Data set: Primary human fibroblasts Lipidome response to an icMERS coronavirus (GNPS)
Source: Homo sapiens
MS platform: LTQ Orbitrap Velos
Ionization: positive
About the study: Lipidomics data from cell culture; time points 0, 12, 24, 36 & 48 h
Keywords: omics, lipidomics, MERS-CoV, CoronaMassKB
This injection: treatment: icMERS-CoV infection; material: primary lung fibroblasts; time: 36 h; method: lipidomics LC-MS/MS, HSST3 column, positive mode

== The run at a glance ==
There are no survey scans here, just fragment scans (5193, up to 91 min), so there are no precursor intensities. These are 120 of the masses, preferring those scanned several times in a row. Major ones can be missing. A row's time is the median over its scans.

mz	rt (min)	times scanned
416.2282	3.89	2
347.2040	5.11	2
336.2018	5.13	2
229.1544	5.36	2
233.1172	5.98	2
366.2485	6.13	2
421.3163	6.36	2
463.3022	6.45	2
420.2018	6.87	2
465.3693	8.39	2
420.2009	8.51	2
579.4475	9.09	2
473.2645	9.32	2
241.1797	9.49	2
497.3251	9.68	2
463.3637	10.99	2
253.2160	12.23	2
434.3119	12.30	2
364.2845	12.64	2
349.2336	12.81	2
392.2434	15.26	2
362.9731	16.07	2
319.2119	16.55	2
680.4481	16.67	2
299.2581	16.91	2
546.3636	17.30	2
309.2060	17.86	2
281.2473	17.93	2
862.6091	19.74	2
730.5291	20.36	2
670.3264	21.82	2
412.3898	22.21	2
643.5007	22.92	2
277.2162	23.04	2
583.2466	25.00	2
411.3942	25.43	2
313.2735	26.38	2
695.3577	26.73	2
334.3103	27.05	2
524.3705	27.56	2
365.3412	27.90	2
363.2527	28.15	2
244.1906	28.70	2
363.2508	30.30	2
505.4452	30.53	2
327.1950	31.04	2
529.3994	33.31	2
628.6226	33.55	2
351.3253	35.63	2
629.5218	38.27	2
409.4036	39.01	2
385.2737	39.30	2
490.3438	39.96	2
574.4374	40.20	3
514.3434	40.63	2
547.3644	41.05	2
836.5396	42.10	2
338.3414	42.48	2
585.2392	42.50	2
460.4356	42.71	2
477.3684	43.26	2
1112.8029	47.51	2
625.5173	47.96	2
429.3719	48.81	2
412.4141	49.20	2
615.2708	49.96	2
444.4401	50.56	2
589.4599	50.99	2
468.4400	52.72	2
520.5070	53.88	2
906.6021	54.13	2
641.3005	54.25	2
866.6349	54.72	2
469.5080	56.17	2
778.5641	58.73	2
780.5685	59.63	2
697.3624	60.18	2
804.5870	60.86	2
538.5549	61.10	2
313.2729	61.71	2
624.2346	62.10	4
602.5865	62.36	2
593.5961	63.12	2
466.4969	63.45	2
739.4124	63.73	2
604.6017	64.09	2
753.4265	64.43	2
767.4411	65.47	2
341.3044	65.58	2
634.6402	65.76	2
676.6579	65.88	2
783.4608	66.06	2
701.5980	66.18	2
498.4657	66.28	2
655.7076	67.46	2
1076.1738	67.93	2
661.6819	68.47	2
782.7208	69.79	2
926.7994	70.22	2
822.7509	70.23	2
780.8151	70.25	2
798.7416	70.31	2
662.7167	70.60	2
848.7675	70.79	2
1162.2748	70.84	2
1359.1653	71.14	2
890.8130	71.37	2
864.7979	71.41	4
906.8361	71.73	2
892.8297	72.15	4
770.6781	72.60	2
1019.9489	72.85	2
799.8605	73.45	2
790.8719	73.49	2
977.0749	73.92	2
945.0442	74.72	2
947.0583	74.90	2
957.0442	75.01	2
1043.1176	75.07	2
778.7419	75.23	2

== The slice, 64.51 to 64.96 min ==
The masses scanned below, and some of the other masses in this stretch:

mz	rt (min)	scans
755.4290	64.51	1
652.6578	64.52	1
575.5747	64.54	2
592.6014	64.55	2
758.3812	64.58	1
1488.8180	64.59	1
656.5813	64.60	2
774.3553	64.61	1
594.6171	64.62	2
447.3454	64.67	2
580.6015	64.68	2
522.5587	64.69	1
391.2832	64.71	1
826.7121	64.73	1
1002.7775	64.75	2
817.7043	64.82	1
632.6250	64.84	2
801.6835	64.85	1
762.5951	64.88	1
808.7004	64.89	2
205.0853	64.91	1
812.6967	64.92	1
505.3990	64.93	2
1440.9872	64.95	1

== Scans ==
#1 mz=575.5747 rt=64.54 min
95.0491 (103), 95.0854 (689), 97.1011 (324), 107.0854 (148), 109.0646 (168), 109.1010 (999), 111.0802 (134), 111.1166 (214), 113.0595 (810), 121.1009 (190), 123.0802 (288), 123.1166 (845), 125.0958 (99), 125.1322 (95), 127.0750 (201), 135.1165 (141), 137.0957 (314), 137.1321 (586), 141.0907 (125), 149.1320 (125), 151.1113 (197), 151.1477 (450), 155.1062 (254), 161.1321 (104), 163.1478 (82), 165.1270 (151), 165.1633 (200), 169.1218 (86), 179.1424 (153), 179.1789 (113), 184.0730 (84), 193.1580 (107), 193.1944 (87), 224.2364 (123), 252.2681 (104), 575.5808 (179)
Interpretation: Ion formula probably C39H75O2+. Estimated probability 0.56.
Fragment ions: 575.5808: C39H75O2+ (precursor); 193.1944: C14H25+; 193.1580: C13H21O+; 179.1789: C13H23+; 179.1424: C12H19O+; 169.1218: C10H17O2+; 165.1633: C12H21+; 165.1270: C11H17O+; 163.1478: C12H19+; 161.1321: C12H17+; 155.1062: C9H15O2+; 151.1477: C11H19+; 151.1113: C10H15O+; 149.1320: C11H17+; 141.0907: C8H13O2+; 137.1321: C10H17+; 137.0957: C9H13O+; 135.1165: C10H15+; 127.0750: C7H11O2+; 125.1322: C9H17+; 125.0958: C8H13O+; 123.1166: C9H15+; 123.0802: C8H11O+; 121.1009: C9H13+; 113.0595: C6H9O2+; 111.1166: C8H15+; 111.0802: C7H11O+; 109.1010: C8H13+; 109.0646: C7H9O+; 107.0854: C8H11+; 97.1011: C7H13+; 95.0854: C7H11+; 95.0491: C6H7O+

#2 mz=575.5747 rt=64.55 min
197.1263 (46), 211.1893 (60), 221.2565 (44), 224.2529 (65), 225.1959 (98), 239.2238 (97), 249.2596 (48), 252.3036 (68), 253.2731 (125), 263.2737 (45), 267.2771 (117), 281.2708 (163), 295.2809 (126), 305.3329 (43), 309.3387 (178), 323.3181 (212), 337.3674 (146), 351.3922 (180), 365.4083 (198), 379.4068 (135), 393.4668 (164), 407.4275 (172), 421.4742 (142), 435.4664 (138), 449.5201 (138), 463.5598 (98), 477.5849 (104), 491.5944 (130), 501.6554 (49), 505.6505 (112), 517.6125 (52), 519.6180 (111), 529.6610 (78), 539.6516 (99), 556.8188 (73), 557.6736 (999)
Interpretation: Ion formula C39H75O2+; adduct and structure open. This ion alone may not settle the call. Much of the strong signal is not assigned to this ion.

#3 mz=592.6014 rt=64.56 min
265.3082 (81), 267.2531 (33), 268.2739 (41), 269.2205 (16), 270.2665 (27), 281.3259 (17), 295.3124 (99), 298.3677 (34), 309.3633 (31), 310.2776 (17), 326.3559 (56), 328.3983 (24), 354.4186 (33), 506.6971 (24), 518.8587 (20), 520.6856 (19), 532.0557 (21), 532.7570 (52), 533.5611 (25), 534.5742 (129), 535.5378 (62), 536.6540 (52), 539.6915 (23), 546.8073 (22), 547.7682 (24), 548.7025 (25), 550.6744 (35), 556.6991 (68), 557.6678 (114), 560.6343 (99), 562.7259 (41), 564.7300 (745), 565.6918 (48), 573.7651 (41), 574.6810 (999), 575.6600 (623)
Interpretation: Ion formula C39H78NO2+; adduct and structure open. This scan alone may not settle the call.

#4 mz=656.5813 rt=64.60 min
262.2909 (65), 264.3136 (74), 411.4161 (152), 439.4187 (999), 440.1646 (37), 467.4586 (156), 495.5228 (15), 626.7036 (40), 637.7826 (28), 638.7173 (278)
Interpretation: Ion formula C39H78NO6+; adduct and structure open. This scan alone may not settle the call.

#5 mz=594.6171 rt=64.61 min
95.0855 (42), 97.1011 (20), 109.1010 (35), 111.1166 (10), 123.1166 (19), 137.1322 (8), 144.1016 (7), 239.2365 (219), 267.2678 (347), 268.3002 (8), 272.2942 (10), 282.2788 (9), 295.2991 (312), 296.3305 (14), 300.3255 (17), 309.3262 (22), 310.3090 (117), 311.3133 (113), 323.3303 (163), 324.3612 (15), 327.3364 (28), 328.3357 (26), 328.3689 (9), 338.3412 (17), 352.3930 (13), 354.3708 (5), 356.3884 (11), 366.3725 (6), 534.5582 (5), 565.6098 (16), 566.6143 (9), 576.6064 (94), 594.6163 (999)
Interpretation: Likely formula C39H79NO2 ([M+H]+, ion C39H80NO2+). This scan alone may not settle the call. Estimated probability 0.71.
Fragment ions: 594.6163: C39H80NO2+ (precursor); 576.6064: C39H78NO+ (loss of H2O); 338.3412: C22H44NO+; 324.3612: C22H46N+; 323.3303: C22H43O+; 310.3090: C20H40NO+; 300.3255: C19H42NO+; 295.2991: C20H39O+; 267.2678: C18H35O+; 239.2365: C16H31O+; 123.1166: C9H15+; 109.1010: C8H13+; 97.1011: C7H13+; 95.0855: C7H11+

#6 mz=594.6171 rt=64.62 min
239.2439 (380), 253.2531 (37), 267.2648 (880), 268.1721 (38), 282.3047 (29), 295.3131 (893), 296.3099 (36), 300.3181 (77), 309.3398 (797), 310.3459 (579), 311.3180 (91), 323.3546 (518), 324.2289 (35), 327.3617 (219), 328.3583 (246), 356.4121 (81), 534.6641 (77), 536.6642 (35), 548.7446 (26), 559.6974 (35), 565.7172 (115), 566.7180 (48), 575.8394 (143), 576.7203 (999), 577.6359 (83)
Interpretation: Ion formula C39H80NO2+; adduct and structure open. This scan alone may not settle the call.

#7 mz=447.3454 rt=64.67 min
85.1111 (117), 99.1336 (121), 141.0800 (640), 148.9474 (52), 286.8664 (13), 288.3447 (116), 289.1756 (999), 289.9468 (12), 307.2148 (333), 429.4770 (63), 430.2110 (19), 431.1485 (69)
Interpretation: Ion formula probably C28H47O4+. Much of the strong signal is not assigned to this ion.

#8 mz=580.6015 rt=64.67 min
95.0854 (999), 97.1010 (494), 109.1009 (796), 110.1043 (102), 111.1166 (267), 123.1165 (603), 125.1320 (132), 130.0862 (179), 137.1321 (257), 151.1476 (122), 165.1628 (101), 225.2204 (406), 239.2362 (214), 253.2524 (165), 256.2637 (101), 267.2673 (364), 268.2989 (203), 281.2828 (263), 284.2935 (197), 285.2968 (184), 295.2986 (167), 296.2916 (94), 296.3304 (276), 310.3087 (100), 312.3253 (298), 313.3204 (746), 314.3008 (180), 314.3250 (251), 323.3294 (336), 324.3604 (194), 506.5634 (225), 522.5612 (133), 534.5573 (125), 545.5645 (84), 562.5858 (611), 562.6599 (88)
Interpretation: Losses from the precursor: C2H6O to 534.5573. Small ions: 151.1476 C11H19+, 137.1321 C10H17+, 125.1320 C9H17+, 123.1165 C9H15+, 111.1166 C8H15+, 109.1009 C8H13+, 97.1010 C7H13+, 95.0854 C7H11+. No formula scored well. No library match.

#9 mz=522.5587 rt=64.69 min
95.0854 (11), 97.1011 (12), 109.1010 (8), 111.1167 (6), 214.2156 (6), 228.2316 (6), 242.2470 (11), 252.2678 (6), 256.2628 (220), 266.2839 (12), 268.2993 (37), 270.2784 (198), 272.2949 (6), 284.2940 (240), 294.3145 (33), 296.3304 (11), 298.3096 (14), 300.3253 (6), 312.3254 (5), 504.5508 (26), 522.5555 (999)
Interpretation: [M+H]+ of C35H71NO; a weak lead is N-heptadecyloctadecanamide, CCCCCCCCCCCCCCCCCNC(=O)CCCCCCCCCCCCCCCCC or something close to it. Estimated probability 0.51.
Structure candidates for C35H71NO [M+H]+, most likely first: N-heptadecyloctadecanamide, CCCCCCCCCCCCCCCCCNC(=O)CCCCCCCCCCCCCCCCC 23%; CCCCCCCCCCCCCCCCCCCNC(=O)CCCCCCCCCCCCCCC (in silico) 13%; N-octadecylheptadecanamide, CCCCCCCCCCCCCCCCCCNC(=O)CCCCCCCCCCCCCCCC 3%; none of these 61%
Fragment ions: 522.5555: C35H72NO+ (precursor); 504.5508: C35H70N+ (loss of H2O); 298.3096: C19H40NO+; 296.3304: C20H42N+; 294.3145: C20H40N+; 284.2940: C18H38NO+; 270.2784: C17H36NO+; 268.2993: C18H38N+; 266.2839: C18H36N+; 256.2628: C16H34NO+; 242.2470: C15H32NO+; 97.1011: C7H13+; 95.0854: C7H11+

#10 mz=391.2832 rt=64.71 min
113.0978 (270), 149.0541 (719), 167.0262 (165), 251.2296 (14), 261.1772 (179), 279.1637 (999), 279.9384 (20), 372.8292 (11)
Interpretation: Likely formula C24H38O4 ([M+H]+, ion C24H39O4+). Much of the strong signal is not assigned to this ion.

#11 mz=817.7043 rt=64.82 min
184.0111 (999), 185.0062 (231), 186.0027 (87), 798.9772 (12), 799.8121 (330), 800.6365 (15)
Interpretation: Ion formula probably C47H96N2O6P+. The selected precursor is its M+2 isotope peak.

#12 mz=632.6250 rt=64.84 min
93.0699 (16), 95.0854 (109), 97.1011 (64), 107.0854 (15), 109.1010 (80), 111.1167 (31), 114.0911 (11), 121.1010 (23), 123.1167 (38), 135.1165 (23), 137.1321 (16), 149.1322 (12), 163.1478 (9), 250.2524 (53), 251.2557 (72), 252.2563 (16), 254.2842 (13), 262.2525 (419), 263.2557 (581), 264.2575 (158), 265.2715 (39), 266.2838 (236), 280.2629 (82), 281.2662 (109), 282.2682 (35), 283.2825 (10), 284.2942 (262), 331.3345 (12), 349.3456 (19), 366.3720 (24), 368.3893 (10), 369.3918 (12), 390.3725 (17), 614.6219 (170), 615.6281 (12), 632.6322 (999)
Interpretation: Small ions: 123.1167 C9H15+, 111.1167 C8H15+, 109.1010 C8H13+, 97.1011 C7H13+, 95.0854 C7H11+. No formula scored well. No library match.

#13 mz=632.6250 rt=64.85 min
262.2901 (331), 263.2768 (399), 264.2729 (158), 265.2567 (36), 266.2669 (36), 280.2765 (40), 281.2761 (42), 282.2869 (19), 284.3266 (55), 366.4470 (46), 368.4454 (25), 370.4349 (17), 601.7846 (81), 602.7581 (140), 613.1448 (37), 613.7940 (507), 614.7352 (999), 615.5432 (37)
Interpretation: Likely inorganic or metal-containing ion. This scan alone may not settle the call. Estimated probability 0.67.

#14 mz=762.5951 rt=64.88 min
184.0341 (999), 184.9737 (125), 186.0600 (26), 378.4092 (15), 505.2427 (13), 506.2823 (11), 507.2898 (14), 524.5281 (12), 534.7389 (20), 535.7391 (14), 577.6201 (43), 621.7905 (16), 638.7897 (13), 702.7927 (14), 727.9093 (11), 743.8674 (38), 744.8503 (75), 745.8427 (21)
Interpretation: Ion formula probably C42H85NO8P+.

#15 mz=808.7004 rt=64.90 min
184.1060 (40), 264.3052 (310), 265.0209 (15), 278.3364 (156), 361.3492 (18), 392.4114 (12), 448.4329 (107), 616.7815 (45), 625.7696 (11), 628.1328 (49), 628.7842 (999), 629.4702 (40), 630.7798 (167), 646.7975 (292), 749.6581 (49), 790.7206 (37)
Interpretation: Ion formula probably C49H94NO7+. This scan alone may not settle the call. Much of the strong signal is not assigned to this ion.

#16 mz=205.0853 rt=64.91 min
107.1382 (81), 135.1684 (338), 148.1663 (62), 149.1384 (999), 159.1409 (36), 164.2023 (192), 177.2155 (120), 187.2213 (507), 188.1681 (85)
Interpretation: Ion formula probably C12H13O3+. This scan alone may not settle the call. Much of the strong signal is not assigned to this ion.

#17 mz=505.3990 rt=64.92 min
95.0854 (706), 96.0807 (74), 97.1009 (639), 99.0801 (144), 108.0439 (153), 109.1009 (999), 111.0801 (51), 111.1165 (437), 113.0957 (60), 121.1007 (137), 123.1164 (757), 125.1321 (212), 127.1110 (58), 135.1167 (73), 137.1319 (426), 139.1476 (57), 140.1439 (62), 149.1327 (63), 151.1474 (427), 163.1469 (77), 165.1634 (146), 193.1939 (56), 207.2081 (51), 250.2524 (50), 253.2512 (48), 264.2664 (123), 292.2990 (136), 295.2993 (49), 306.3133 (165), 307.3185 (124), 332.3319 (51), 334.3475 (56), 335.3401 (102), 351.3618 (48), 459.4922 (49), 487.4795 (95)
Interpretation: Ranked ion formulas (unconfirmed): C30H53N2O4+ 0.55. The first would be C30H52N2O4 as [M+H]+. Under C30H53N2O4+: fragments: 351.3618 C24H47O+, 335.3401 C22H43N2+, 334.3475 C23H44N+, 332.3319 C23H42N+, 306.3133 C21H40N+, 295.2993 C20H39O+, 292.2990 C20H38N+, 264.2664 C18H34N+, 253.2512 C17H33O+, 250.2524 C17H32N+, 193.1939 C14H25+, 165.1634 C12H21+, 163.1469 C12H19+, 151.1474 C11H19+, 149.1327 C11H17+, 140.1439 C9H18N+, 139.1476 C10H19+, 137.1319 C10H17+, 135.1167 C10H15+, 127.1110 C8H15O+, 125.1321 C9H17+, 123.1164 C9H15+, 121.1007 C9H13+, 113.0957 C7H13O+, 111.1165 C8H15+, 111.0801 C7H11O+, 109.1009 C8H13+, 108.0439 C6H6NO+, 99.0801 C6H11O+, 97.1009 C7H13+, 96.0807 C6H10N+, 95.0854 C7H11+. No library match.

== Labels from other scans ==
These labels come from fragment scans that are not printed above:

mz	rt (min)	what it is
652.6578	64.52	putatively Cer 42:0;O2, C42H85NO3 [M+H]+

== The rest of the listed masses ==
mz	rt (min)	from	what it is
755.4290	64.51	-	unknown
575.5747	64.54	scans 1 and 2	tentatively C39H75O2+
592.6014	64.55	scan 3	probably C39H78NO2+
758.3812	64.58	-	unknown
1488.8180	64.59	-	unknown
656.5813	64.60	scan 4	probably C39H78NO6+
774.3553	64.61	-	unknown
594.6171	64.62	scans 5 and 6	probably C39H79NO2 [M+H]+
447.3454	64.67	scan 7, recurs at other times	tentatively C28H47O4+ (the spectrum may be mixed) (perhaps background, or a peak's tail)
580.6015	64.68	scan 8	unknown
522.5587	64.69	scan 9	tentatively N-heptadecyloctadecanamide or an isomer, C35H71NO [M+H]+, usually a lab contaminant
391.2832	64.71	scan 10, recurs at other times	probably C24H38O4 [M+H]+ (the spectrum may be mixed) (perhaps background, or a peak's tail)
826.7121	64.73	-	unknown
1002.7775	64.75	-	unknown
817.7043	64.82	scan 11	perhaps an isotope peak of C47H96N2O6P+
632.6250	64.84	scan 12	unknown
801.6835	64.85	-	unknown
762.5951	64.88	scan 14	tentatively C42H85NO8P+
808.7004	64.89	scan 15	tentatively C49H94NO7+ (the spectrum may be mixed)
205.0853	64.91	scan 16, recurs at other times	tentatively C12H13O3+ (the spectrum may be mixed) (perhaps background, or a peak's tail)
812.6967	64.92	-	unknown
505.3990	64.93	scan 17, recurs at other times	unknown (perhaps background, or a peak's tail)
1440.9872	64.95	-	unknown